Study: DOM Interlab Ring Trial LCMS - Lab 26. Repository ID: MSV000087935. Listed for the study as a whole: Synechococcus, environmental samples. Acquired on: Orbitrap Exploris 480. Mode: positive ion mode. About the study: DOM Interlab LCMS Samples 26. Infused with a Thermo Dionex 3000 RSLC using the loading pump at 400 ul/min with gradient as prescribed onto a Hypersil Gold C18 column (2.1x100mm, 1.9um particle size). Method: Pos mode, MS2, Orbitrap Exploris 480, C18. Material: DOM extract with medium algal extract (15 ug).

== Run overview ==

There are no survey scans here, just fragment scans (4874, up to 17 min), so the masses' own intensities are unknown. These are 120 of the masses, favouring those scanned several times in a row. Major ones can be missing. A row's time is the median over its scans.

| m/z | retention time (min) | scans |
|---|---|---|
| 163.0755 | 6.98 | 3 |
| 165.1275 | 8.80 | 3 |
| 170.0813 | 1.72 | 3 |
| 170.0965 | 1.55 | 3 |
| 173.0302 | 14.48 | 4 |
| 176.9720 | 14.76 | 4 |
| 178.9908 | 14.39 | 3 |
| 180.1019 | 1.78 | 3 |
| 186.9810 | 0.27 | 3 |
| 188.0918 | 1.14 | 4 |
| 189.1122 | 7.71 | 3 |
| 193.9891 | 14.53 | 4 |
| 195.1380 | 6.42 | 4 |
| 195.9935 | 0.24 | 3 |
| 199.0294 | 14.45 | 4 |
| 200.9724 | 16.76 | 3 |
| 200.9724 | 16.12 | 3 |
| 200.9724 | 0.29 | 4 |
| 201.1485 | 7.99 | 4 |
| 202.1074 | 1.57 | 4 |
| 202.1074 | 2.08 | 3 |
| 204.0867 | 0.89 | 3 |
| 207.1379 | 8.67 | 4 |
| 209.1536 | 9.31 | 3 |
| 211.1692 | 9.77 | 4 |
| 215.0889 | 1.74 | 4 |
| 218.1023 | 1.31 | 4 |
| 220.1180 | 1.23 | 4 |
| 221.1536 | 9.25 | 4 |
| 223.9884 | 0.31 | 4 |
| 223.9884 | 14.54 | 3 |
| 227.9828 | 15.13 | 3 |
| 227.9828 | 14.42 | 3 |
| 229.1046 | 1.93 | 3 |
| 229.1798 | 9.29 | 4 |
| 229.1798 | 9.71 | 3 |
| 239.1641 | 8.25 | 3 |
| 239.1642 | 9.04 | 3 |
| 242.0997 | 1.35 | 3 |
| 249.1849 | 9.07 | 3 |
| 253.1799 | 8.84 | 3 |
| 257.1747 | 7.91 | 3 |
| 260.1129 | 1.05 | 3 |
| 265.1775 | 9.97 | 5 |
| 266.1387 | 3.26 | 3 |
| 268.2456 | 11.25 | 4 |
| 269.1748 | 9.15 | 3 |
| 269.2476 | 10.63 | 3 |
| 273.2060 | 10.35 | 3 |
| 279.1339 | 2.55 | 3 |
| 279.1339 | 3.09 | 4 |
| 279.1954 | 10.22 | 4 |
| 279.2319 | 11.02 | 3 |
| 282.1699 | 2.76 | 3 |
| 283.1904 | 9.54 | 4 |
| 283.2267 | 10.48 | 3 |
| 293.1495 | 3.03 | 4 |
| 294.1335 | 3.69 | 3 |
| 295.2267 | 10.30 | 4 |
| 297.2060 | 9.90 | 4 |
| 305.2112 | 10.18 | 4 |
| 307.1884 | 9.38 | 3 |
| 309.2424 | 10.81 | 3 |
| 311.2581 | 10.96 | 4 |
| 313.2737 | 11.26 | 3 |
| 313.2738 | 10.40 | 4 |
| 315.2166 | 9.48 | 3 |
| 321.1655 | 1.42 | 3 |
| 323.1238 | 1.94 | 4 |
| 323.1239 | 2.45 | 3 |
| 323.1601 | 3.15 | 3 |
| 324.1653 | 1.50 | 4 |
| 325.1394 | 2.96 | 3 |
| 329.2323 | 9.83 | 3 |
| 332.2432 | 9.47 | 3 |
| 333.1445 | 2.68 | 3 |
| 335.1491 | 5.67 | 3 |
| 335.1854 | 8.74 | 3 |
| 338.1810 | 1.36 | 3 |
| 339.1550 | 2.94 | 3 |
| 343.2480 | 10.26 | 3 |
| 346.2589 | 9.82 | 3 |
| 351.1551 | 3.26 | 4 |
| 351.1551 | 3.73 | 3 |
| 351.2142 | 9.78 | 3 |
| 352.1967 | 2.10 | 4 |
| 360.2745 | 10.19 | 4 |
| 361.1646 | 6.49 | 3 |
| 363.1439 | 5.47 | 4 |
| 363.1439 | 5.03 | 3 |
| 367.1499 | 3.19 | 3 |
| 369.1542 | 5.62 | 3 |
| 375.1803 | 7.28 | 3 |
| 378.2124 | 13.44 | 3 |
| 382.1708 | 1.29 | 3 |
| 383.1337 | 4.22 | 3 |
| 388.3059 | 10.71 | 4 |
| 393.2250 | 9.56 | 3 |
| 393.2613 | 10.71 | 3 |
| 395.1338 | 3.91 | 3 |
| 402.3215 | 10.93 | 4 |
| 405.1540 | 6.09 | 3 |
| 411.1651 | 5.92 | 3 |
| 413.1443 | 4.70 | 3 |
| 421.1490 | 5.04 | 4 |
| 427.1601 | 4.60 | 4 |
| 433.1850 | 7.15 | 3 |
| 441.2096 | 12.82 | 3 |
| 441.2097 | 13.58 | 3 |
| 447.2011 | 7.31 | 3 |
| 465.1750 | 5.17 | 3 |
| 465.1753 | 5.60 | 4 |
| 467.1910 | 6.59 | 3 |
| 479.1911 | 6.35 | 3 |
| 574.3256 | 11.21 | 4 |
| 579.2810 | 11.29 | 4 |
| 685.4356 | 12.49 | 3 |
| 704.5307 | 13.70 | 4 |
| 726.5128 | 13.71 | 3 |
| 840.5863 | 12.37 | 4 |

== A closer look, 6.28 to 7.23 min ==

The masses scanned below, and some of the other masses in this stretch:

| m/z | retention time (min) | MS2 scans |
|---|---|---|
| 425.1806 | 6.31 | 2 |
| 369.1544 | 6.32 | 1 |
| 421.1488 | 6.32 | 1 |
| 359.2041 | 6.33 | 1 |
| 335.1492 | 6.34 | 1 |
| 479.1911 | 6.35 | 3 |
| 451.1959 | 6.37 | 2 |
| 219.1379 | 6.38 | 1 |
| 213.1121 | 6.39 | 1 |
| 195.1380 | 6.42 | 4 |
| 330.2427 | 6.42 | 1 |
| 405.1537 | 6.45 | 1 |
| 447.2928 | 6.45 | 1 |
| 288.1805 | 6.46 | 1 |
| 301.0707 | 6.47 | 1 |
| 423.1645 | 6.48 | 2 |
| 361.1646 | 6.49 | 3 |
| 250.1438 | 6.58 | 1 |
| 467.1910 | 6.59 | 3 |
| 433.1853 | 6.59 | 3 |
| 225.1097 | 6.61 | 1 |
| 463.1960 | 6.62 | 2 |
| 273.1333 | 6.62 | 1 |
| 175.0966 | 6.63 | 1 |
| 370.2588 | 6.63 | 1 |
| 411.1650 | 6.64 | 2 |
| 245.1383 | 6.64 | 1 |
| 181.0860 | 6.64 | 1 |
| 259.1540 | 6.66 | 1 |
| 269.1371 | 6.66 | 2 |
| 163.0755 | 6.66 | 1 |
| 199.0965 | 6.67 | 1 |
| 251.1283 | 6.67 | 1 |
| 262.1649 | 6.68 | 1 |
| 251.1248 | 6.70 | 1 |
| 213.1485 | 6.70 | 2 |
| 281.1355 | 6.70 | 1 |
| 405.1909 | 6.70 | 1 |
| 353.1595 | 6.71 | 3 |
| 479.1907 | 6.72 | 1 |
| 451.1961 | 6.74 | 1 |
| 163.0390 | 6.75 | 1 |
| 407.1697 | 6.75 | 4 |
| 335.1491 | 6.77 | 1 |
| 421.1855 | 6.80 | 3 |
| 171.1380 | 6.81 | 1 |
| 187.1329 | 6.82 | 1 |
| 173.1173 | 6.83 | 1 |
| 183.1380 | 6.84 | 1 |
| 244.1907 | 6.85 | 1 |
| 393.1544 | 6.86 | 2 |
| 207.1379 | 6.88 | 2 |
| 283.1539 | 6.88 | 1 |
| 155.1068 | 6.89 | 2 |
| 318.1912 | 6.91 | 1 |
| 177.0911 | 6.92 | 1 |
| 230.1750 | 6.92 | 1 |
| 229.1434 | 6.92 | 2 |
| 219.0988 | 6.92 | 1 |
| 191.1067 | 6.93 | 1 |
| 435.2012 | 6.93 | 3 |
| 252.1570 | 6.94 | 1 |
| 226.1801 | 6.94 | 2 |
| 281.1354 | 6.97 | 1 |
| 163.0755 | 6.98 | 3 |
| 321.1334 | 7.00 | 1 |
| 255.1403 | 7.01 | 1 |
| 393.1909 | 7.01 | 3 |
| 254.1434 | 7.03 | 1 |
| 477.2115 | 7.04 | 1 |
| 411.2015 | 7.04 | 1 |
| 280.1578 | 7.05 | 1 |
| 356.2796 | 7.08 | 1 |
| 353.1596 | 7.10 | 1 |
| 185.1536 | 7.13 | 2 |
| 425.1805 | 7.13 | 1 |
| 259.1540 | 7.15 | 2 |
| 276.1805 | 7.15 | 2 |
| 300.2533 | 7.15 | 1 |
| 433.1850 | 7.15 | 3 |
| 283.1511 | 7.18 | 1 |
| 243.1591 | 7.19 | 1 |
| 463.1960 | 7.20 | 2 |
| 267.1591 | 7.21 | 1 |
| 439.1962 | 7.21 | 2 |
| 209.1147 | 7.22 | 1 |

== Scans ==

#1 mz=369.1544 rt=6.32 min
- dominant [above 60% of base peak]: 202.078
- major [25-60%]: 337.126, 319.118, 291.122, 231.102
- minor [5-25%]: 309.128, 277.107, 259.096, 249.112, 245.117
Ion C18H25O8+, likely [M+H]+ of C18H24O8; structure open. Estimated probability 0.81.
Peak formulas, by exact mass:
- 231.102 C14H15O3+ (loss of C4H10O5)
- 245.117 C15H17O3+ (loss of C3H8O5)
- 249.112 C14H17O4+ (loss of C4H8O4)
- 259.096 C15H15O4+
- 277.107 C15H17O5+ (loss of C3H8O3)
- 319.118 C17H19O6+

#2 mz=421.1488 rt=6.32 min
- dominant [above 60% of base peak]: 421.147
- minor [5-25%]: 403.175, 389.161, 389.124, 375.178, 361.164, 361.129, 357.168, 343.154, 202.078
Losses from the precursor: C2H4O2 to 361.129. No formula scored well. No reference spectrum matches.

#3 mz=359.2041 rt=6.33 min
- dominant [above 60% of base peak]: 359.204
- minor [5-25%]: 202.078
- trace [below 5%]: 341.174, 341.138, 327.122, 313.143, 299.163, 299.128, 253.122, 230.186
No formula scored well. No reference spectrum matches.

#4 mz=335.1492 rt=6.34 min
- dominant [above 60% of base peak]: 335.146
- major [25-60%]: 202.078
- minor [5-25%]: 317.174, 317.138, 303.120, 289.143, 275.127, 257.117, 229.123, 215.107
Losses from the precursor: H2O to 317.138, CH2O2 to 289.143, C2H4O2 to 275.127. No formula scored well. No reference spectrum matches.

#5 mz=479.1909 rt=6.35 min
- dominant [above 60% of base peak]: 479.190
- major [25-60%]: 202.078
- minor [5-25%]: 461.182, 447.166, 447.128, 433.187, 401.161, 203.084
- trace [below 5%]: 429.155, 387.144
Tentative composition C24H31O10+. Estimated probability 0.53.
Peak formulas, by exact mass:
- 387.144 C21H23O7+ (loss of C3H8O3)
- 401.161 C22H25O7+ (loss of C2H6O3)
- 429.155 C23H25O8+
- 461.182 C24H29O9+ (loss of H2O)
- 479.190 precursor

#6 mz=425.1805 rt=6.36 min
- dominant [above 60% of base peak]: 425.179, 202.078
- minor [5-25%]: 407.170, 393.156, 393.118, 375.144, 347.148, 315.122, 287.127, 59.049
Ion C21H29O9+, likely [M+H]+ of C21H28O9; structure open. Estimated probability 0.84.
Peak formulas, by exact mass:
- 59.049 C3H7O+
- 287.127 C17H19O4+ (loss of C4H10O5)
- 315.122 C18H19O5+
- 375.144 C20H23O7+
- 407.170 C21H27O8+ (loss of H2O)
- 425.179 precursor

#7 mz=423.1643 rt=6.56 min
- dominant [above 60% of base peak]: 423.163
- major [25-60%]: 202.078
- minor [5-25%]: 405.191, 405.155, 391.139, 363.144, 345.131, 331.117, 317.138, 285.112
Ion C21H27O9+, likely [M+H]+ of C21H26O9; structure open. Estimated probability 0.86.
Peak formulas, by exact mass:
- 285.112 C17H17O4+ (loss of C4H10O5)
- 317.138 C18H21O5+ (loss of C3H6O4)
- 331.117 C18H19O6+ (loss of C3H8O3)
- 363.144 C19H23O7+ (loss of C2H4O2)
- 391.139 C20H23O8+ (loss of CH4O)
- 405.155 C21H25O8+ (loss of H2O)
- 423.163 precursor

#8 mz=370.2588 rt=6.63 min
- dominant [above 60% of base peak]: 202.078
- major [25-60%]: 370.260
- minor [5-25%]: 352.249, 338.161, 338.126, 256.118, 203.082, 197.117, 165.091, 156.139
Ion formula C20H36NO5+; adduct and structure open.

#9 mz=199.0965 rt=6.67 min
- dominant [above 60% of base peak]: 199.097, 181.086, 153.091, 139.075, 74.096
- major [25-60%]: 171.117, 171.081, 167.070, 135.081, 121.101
Ion formula C10H15O4+; adduct and structure open. Estimated probability 0.99.
Peak formulas, by exact mass:
- 121.101 C9H13+ (loss of CH2O4)
- 135.081 C9H11O+ (loss of CH2O2 + H2O)
- 139.075 C8H11O2+ (loss of C2H4O2)
- 153.091 C9H13O2+ (loss of CH2O2)
- 167.070 C9H11O3+ (loss of CH4O)
- 181.086 C10H13O3+ (loss of H2O)
- 199.097 precursor

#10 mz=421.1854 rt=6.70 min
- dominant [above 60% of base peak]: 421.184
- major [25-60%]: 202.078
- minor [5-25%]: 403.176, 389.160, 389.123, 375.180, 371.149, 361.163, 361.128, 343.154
Ion C22H29O8+, likely [M+H]+ of C22H28O8; structure open. Estimated probability 0.87.
Peak formulas, by exact mass:
- 343.154 C20H23O5+ (loss of C2H6O3)
- 361.128 C19H21O7+ (loss of C3H8O)
- 371.149 C21H23O6+
- 375.180 C21H27O6+ (loss of CH2O2)
- 389.160 C21H25O7+ (loss of CH4O)
- 403.176 C22H27O7+ (loss of H2O)
- 421.184 precursor

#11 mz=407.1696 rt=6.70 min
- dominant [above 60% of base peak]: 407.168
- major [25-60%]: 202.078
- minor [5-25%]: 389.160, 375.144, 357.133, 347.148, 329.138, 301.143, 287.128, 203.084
Ion formula C21H27O8+; adduct and structure open. Estimated probability 0.97.
Peak formulas, by exact mass:
- 287.128 C17H19O4+ (loss of C4H8O4)
- 301.143 C18H21O4+ (loss of C3H6O4)
- 329.138 C19H21O5+ (loss of C2H6O3)
- 357.133 C20H21O6+
- 375.144 C20H23O7+ (loss of CH4O)
- 389.160 C21H25O7+ (loss of H2O)
- 407.168 precursor

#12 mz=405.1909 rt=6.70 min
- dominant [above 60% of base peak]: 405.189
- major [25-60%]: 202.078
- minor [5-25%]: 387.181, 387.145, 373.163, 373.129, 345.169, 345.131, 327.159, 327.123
Ion C22H29O7+, likely [M+H]+ of C22H28O7; structure open. Estimated probability 0.92.
Peak formulas, by exact mass:
- 327.123 C19H19O5+
- 327.159 C20H23O4+ (loss of C2H6O3)
- 345.169 C20H25O5+ (loss of C2H4O2)
- 387.181 C22H27O6+ (loss of H2O)
- 405.189 precursor

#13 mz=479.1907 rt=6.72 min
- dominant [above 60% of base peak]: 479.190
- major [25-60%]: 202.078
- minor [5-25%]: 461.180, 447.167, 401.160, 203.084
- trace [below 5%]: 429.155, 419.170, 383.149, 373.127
Tentative composition C24H31O10+. Estimated probability 0.53.
Peak formulas, by exact mass:
- 373.127 C20H21O7+ (loss of C4H10O3)
- 383.149 C22H23O6+
- 401.160 C22H25O7+ (loss of C2H6O3)
- 419.170 C22H27O8+ (loss of C2H4O2)
- 429.155 C23H25O8+
- 461.180 C24H29O9+ (loss of H2O)
- 479.190 precursor

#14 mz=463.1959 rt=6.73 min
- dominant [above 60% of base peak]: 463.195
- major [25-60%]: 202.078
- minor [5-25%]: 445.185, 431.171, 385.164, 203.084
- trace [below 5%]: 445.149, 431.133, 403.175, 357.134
Ion C24H31O9+, likely [M+H]+ of C24H30O9; structure open. Estimated probability 0.83.
Peak formulas, by exact mass:
- 357.134 C20H21O6+ (loss of C4H10O3)
- 385.164 C22H25O6+ (loss of C2H6O3)
- 403.175 C22H27O7+ (loss of C2H4O2)
- 431.171 C23H27O8+ (loss of CH4O)
- 445.185 C24H29O8+ (loss of H2O)
- 463.195 precursor

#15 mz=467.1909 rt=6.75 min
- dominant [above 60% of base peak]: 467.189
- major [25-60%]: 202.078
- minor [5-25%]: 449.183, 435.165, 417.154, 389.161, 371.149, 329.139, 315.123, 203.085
Tentative composition C23H31O10+. Estimated probability 0.72.
Peak formulas, by exact mass:
- 315.123 C18H19O5+ (loss of C5H12O5)
- 329.139 C19H21O5+ (loss of C4H10O5)
- 371.149 C21H23O6+
- 417.154 C22H25O8+
- 435.165 C22H27O9+ (loss of CH4O)
- 467.189 precursor

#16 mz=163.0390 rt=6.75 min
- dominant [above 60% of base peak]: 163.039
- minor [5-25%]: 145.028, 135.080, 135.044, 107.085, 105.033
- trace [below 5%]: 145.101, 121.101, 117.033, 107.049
Ion formula C9H7O3+; adduct and structure open. Estimated probability 0.99.
Peak formulas, by exact mass:
- 105.033 C7H5O+ (loss of C2H2O2)
- 107.049 C7H7O+ (loss of C2O2)
- 117.033 C8H5O+ (loss of CH2O2)
- 135.044 C8H7O2+ (loss of CO)
- 145.028 C9H5O2+ (loss of H2O)
- 163.039 precursor

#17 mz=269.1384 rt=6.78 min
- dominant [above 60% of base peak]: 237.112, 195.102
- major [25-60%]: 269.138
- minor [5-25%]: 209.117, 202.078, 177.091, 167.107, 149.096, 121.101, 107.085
Ion C14H21O5+, likely [M+H]+ of C14H20O5; structure open. Estimated probability 0.97.
Peak formulas, by exact mass:
- 107.085 C8H11+ (loss of C6H10O5)
- 121.101 C9H13+ (loss of C5H8O5)
- 149.096 C10H13O+ (loss of C4H8O4)
- 167.107 C10H15O2+ (loss of C4H6O3)
- 177.091 C11H13O2+ (loss of C3H8O3)
- 195.102 C11H15O3+ (loss of C3H6O2)
- 209.117 C12H17O3+ (loss of C2H4O2)
- 237.112 C13H17O4+ (loss of CH4O)
- 269.138 precursor

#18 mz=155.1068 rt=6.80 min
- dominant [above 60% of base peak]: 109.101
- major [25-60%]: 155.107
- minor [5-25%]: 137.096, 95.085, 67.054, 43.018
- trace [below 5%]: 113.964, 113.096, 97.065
Ion C9H15O2+, likely [M+H]+ of C9H14O2; structure open. Estimated probability 0.90.
Peak formulas, by exact mass:
- 43.018 C2H3O+ (loss of C7H12O)
- 67.054 C5H7+ (loss of C4H8O2)
- 95.085 C7H11+ (loss of C2H4O2)
- 109.101 C8H13+ (loss of CH2O2)
- 113.096 C7H13O+ (loss of C2H2O)
- 137.096 C9H13O+ (loss of H2O)
- 155.107 precursor

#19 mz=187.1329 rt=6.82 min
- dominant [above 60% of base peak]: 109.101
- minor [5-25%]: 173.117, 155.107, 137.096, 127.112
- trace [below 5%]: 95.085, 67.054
Ion formula C10H19O3+; adduct and structure open. Estimated probability 1.00.
Peak formulas, by exact mass:
- 67.054 C5H7+ (loss of C5H12O3)
- 109.101 C8H13+ (loss of C2H6O3)
- 127.112 C8H15O+ (loss of C2H4O2)
- 137.096 C9H13O+
- 155.107 C9H15O2+ (loss of CH4O)
- 173.117 C9H17O3+ (loss of CH2)

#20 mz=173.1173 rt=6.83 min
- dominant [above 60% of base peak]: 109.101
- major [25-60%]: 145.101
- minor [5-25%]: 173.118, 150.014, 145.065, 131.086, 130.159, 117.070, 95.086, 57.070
Ion formula C9H17O3+; adduct and structure open. Another ion of the same compound would help confirm this. Estimated probability 0.97.
Peak formulas, by exact mass:
- 57.070 C4H9+ (loss of C5H8O3)
- 95.086 C7H11+ (loss of C2H6O3)
- 109.101 C8H13+ (loss of CH2O2 + H2O)
- 173.118 precursor

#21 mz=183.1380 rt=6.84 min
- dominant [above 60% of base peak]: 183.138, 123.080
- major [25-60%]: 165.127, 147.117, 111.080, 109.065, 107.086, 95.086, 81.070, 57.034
Ion C11H19O2+, likely [M+H]+ of C11H18O2; structure open. Estimated probability 0.73.
Peak formulas, by exact mass:
- 57.034 C3H5O+ (loss of C8H14O)
- 81.070 C6H9+ (loss of C5H10O2)
- 95.086 C7H11+ (loss of C4H8O2)
- 107.086 C8H11+ (loss of C3H8O2)
- 109.065 C7H9O+ (loss of C4H10O)
- 111.080 C7H11O+ (loss of C4H8O)
- 123.080 C8H11O+ (loss of C3H8O)
- 147.117 C11H15+ (loss of 2 H2O)
- 165.127 C11H17O+ (loss of H2O)
- 183.138 precursor

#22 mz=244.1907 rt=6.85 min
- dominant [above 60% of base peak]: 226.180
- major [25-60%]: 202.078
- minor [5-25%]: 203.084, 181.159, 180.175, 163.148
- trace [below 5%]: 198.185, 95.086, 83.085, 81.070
Ion C13H26NO3+, likely [M+H]+ of C13H25NO3; structure open. Estimated probability 0.95. Likely class: Fatty Acyls.
Chance of each structure for C13H25NO3 [M+H]+:
- 0.21 13-amino-13-oxotridecanoic acid, NC(=O)CCCCCCCCCCCC(=O)O (in silico)
- 0.79 not listed
Peak formulas, by exact mass:
- 81.070 C6H9+ (loss of C7H17NO3)
- 83.085 C6H11+ (loss of C7H15NO3)
- 95.086 C7H11+ (loss of C6H15NO3)
- 163.148 C12H19+
- 180.175 C12H22N+ (loss of CH2O2 + H2O)
- 181.159 C12H21O+ (loss of CH5NO2)
- 198.185 C12H24NO+ (loss of CH2O2)
- 226.180 C13H24NO2+ (loss of H2O)

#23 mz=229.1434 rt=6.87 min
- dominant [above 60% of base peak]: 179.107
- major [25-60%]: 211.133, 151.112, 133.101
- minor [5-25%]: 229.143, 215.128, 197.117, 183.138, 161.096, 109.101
Ion C12H21O4+, likely [M+H]+ of C12H20O4; structure open. Estimated probability 0.98.
Peak formulas, by exact mass:
- 109.101 C8H13+ (loss of C4H8O4)
- 133.101 C10H13+
- 151.112 C10H15O+ (loss of C2H6O3)
- 161.096 C11H13O+
- 179.107 C11H15O2+
- 183.138 C11H19O2+ (loss of CH2O2)
- 197.117 C11H17O3+ (loss of CH4O)
- 211.133 C12H19O3+ (loss of H2O)
- 215.128 C11H19O4+ (loss of CH2)
- 229.143 precursor

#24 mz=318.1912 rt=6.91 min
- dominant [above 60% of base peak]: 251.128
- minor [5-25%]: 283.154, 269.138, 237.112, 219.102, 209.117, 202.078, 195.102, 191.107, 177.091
Ion C15H28NO6+, likely [M+NH4]+ of C15H24O6; structure open. Estimated probability 0.98.
Peak formulas, by exact mass:
- 191.107 C12H15O2+
- 209.117 C12H17O3+
- 219.102 C13H15O3+
- 237.112 C13H17O4+
- 251.128 C14H19O4+
- 269.138 C14H21O5+
- 283.154 C15H23O5+ (loss of H2O + NH3)

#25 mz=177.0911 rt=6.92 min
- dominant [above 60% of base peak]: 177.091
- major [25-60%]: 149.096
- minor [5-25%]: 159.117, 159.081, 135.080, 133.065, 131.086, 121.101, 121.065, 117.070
Ion formula C11H13O2+; adduct and structure open. Possibly formed in the source. Estimated probability 1.00.
Peak formulas, by exact mass:
- 117.070 C9H9+ (loss of C2H4O2)
- 121.065 C8H9O+ (loss of C3H4O)
- 121.101 C9H13+ (loss of C2O2)
- 131.086 C10H11+ (loss of CH2O2)
- 133.065 C9H9O+ (loss of C2H4O)
- 135.080 C9H11O+ (loss of C2H2O)
- 149.096 C10H13O+ (loss of CO)
- 159.081 C11H11O+ (loss of H2O)
- 177.091 precursor

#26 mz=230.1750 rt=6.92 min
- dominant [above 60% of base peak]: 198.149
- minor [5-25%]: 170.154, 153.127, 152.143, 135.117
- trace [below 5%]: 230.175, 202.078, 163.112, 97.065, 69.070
Ion C12H24NO3+, likely [M+H]+ of C12H23NO3; structure open. Estimated probability 0.99. Likely class: Fatty Acyls.
Peak formulas, by exact mass:
- 69.070 C5H9+ (loss of C7H15NO3)
- 135.117 C10H15+
- 152.143 C10H18N+ (loss of C2H6O3)
- 153.127 C10H17O+ (loss of C2H7NO2)
- 163.112 C11H15O+
- 170.154 C10H20NO+ (loss of C2H4O2)
- 198.149 C11H20NO2+ (loss of CH4O)
- 230.175 precursor

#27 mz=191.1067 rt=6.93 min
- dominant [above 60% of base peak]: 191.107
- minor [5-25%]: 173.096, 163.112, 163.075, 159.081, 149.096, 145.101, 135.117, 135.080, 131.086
Ion formula C12H15O2+; adduct and structure open. Estimated probability 1.00.
Peak formulas, by exact mass:
- 131.086 C10H11+ (loss of C2H4O2)
- 135.080 C9H11O+ (loss of C3H4O)
- 135.117 C10H15+ (loss of C2O2)
- 145.101 C11H13+ (loss of CH2O2)
- 149.096 C10H13O+ (loss of C2H2O)
- 159.081 C11H11O+ (loss of CH4O)
- 163.075 C10H11O2+ (loss of C2H4)
- 163.112 C11H15O+ (loss of CO)
- 173.096 C12H13O+ (loss of H2O)
- 191.107 precursor

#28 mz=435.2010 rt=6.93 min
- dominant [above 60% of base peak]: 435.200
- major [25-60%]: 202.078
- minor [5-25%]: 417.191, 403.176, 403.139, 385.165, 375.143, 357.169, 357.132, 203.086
Ion formula C23H31O8+; adduct and structure open. Estimated probability 0.97.
Peak formulas, by exact mass:
- 357.169 C21H25O5+ (loss of C2H6O3)
- 375.143 C20H23O7+ (loss of C3H8O)
- 385.165 C22H25O6+
- 403.176 C22H27O7+ (loss of CH4O)
- 417.191 C23H29O7+ (loss of H2O)
- 435.200 precursor

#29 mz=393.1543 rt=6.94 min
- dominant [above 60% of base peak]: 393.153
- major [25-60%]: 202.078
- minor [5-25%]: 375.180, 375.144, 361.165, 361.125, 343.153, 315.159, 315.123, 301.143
Ion C20H25O8+, likely [M+H]+ of C20H24O8; structure open. Estimated probability 0.85.
Peak formulas, by exact mass:
- 301.143 C18H21O4+ (loss of C2H4O4)
- 315.123 C18H19O5+ (loss of C2H6O3)
- 315.159 C19H23O4+ (loss of CH2O4)
- 375.144 C20H23O7+ (loss of H2O)
- 393.153 precursor

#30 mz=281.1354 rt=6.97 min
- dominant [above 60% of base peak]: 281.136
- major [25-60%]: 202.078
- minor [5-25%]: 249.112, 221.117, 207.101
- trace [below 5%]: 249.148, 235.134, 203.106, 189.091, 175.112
No formula scored well. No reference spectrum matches.

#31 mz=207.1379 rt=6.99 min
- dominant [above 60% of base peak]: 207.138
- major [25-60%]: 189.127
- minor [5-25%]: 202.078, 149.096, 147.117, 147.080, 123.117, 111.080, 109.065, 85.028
Ion formula C13H19O2+; adduct and structure open. Estimated probability 1.00.
Peak formulas, by exact mass:
- 85.028 C4H5O2+ (loss of C9H14)
- 109.065 C7H9O+ (loss of C6H10O)
- 111.080 C7H11O+ (loss of C6H8O)
- 123.117 C9H15+ (loss of C4H4O2)
- 147.080 C10H11O+ (loss of C3H8O)
- 147.117 C11H15+ (loss of C2H4O2)
- 149.096 C10H13O+ (loss of C3H6O)
- 189.127 C13H17O+ (loss of H2O)
- 207.138 precursor

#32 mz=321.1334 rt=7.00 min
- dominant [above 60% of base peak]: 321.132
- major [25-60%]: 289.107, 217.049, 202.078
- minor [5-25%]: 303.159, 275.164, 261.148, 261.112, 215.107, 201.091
Ion formula C17H21O6+; adduct and structure open. Estimated probability 1.00.
Peak formulas, by exact mass:
- 201.091 C13H13O2+ (loss of C4H8O4)
- 215.107 C14H15O2+ (loss of C3H6O4)
- 217.049 C12H9O4+ (loss of C5H12O2)
- 261.112 C15H17O4+ (loss of C2H4O2)
- 289.107 C16H17O5+ (loss of CH4O)
- 321.132 precursor

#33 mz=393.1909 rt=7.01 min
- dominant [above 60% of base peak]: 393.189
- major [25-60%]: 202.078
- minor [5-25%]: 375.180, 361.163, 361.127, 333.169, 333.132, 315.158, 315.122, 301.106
Ion C21H29O7+, likely [M+H]+ of C21H28O7; structure open. Estimated probability 0.75.
Peak formulas, by exact mass:
- 315.122 C18H19O5+
- 315.158 C19H23O4+ (loss of C2H6O3)
- 333.169 C19H25O5+ (loss of C2H4O2)
- 375.180 C21H27O6+ (loss of H2O)
- 393.189 precursor

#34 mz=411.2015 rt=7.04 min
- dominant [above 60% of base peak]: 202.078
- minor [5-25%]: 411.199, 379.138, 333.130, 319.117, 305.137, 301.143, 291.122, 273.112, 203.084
Tentative composition C21H31O8+. Estimated probability 0.84.
Peak formulas, by exact mass:
- 291.122 C16H19O5+ (loss of C5H12O3)
- 301.143 C18H21O4+
- 305.137 C17H21O5+ (loss of C4H10O3)
- 411.199 precursor

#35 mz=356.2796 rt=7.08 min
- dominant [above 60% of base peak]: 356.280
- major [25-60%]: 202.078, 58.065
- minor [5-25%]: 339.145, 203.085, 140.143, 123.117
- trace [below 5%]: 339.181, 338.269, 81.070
Tentative composition C20H38NO4+.

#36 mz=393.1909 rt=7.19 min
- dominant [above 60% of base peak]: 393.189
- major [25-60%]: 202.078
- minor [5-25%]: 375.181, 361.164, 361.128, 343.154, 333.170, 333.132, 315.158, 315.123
Ion C21H29O7+, likely [M+H]+ of C21H28O7; structure open. Estimated probability 0.75.
Peak formulas, by exact mass:
- 315.123 C18H19O5+
- 315.158 C19H23O4+ (loss of C2H6O3)
- 333.132 C18H21O6+ (loss of C3H8O)
- 333.170 C19H25O5+ (loss of C2H4O2)
- 343.154 C20H23O5+
- 361.164 C20H25O6+ (loss of CH4O)
- 375.181 C21H27O6+ (loss of H2O)
- 393.189 precursor

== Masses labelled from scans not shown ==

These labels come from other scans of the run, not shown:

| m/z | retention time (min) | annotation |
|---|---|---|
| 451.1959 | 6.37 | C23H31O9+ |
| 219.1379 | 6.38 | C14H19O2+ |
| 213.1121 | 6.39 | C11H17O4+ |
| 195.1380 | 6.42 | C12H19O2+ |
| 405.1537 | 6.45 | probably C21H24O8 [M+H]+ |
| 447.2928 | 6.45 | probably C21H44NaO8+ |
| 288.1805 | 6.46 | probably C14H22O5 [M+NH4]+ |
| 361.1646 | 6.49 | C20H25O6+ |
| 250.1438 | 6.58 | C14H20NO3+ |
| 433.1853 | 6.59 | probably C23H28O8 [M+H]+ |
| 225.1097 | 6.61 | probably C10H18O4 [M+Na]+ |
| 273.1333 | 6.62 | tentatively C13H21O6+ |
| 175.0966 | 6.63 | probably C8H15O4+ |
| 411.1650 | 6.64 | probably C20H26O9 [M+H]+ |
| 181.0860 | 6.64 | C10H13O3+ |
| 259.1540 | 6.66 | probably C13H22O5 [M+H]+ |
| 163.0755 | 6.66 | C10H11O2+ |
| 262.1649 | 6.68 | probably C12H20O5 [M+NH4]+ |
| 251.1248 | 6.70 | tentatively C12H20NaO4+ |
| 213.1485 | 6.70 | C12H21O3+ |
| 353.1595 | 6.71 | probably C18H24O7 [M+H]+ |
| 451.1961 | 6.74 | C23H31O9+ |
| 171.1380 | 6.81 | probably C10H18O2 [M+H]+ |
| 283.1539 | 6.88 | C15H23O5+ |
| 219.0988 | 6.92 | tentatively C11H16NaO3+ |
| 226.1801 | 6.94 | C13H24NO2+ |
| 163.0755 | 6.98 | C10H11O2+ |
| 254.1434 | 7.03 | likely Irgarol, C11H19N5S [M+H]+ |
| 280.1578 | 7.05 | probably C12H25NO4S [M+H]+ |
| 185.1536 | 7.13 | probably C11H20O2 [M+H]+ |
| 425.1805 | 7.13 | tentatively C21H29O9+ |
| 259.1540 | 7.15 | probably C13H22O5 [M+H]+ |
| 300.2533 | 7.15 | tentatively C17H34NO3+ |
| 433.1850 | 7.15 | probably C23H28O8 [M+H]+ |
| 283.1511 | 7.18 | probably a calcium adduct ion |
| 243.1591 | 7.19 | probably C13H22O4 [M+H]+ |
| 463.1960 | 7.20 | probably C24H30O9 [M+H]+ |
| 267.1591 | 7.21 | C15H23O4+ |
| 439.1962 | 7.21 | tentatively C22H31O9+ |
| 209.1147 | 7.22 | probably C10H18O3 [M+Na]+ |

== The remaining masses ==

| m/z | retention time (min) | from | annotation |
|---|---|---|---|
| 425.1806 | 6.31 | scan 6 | probably C21H28O9 [M+H]+ |
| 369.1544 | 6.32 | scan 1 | probably C18H24O8 [M+H]+ |
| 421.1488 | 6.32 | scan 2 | no label |
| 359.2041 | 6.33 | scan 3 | no label |
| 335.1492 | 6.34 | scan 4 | no label |
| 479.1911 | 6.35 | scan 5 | tentatively C24H31O10+ |
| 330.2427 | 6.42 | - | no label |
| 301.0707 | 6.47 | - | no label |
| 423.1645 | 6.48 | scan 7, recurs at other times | probably C21H26O9 [M+H]+ (perhaps background, or a peak's tail) |
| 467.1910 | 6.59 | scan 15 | tentatively C23H31O10+ |
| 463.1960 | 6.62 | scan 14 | probably C24H30O9 [M+H]+ |
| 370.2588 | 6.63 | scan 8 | probably C20H36NO5+ |
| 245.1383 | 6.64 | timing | probably [M+H]+ of the molecule that gives 262.1649 (C12H20O5) |
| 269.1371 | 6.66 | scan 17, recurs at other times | probably C14H20O5 [M+H]+ (perhaps background, or a peak's tail) |
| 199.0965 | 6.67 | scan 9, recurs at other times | C10H15O4+ (perhaps background, or a peak's tail) |
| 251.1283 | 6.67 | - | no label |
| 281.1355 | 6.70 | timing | probably [M+Na]+ of the molecule that gives 259.1540 (C13H22O5) |
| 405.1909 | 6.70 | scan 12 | probably C22H28O7 [M+H]+ |
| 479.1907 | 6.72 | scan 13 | tentatively C24H31O10+ |
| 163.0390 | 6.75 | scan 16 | C9H7O3+ |
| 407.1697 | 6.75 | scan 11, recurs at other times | C21H27O8+ (perhaps background, or a peak's tail) |
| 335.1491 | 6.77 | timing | probably [M+H-H2O]+ of the molecule that gives 353.1595 (C18H24O7) |
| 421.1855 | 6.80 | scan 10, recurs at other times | probably C22H28O8 [M+H]+ (perhaps background, or a peak's tail) |
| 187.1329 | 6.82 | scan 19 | C10H19O3+ |
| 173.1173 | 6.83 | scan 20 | probably C9H17O3+ |
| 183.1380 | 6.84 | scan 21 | probably C11H18O2 [M+H]+ |
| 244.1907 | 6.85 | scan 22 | probably C13H25NO3 [M+H]+ |
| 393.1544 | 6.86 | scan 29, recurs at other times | probably C20H24O8 [M+H]+ (perhaps background, or a peak's tail) |
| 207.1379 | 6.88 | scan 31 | C13H19O2+ |
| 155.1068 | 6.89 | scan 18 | probably C9H14O2 [M+H]+ |
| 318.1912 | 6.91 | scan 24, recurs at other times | probably C15H24O6 [M+NH4]+ (perhaps background, or a peak's tail) |
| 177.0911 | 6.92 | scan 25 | C11H13O2+ |
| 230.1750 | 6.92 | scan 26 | probably C12H23NO3 [M+H]+ |
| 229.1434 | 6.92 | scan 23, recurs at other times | probably C12H20O4 [M+H]+ (perhaps background, or a peak's tail) |
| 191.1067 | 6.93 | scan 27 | C12H15O2+ |
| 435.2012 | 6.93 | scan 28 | C23H31O8+ |
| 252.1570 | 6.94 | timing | probably [M+Na]+ of the molecule that gives 230.1750 (C12H23NO3) |
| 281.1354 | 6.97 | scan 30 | no label |
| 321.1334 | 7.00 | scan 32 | C17H21O6+ |
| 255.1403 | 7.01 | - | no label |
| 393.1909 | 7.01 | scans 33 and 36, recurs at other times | probably C21H28O7 [M+H]+ (perhaps background, or a peak's tail) |
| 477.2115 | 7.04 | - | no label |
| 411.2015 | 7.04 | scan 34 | tentatively C21H31O8+ |
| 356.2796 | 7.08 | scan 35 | tentatively C20H38NO4+ |
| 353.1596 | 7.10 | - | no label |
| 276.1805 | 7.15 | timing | probably [M+NH4]+ of the molecule that gives 259.1540 (C13H22O5) |

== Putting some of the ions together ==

- At 6.66 min, 2 masses probably come from one molecule, C13H22O5: 259.1540 [M+H]+ and 281.1355 [M+Na]+.
- At 6.68 min, 2 masses probably come from one molecule, C12H20O5: 262.1649 [M+NH4]+ and 245.1383 [M+H]+.
- At 6.71 min, 2 masses probably come from one molecule, C18H24O7: 353.1595 [M+H]+ and 335.1491 [M+H-H2O]+.
- At 6.92 min, 2 masses probably come from one molecule, C12H23NO3: 230.1750 [M+H]+ and 252.1570 [M+Na]+.
- At 7.15 min, 2 masses probably come from one molecule, C13H22O5: 259.1540 [M+H]+ and 276.1805 [M+NH4]+.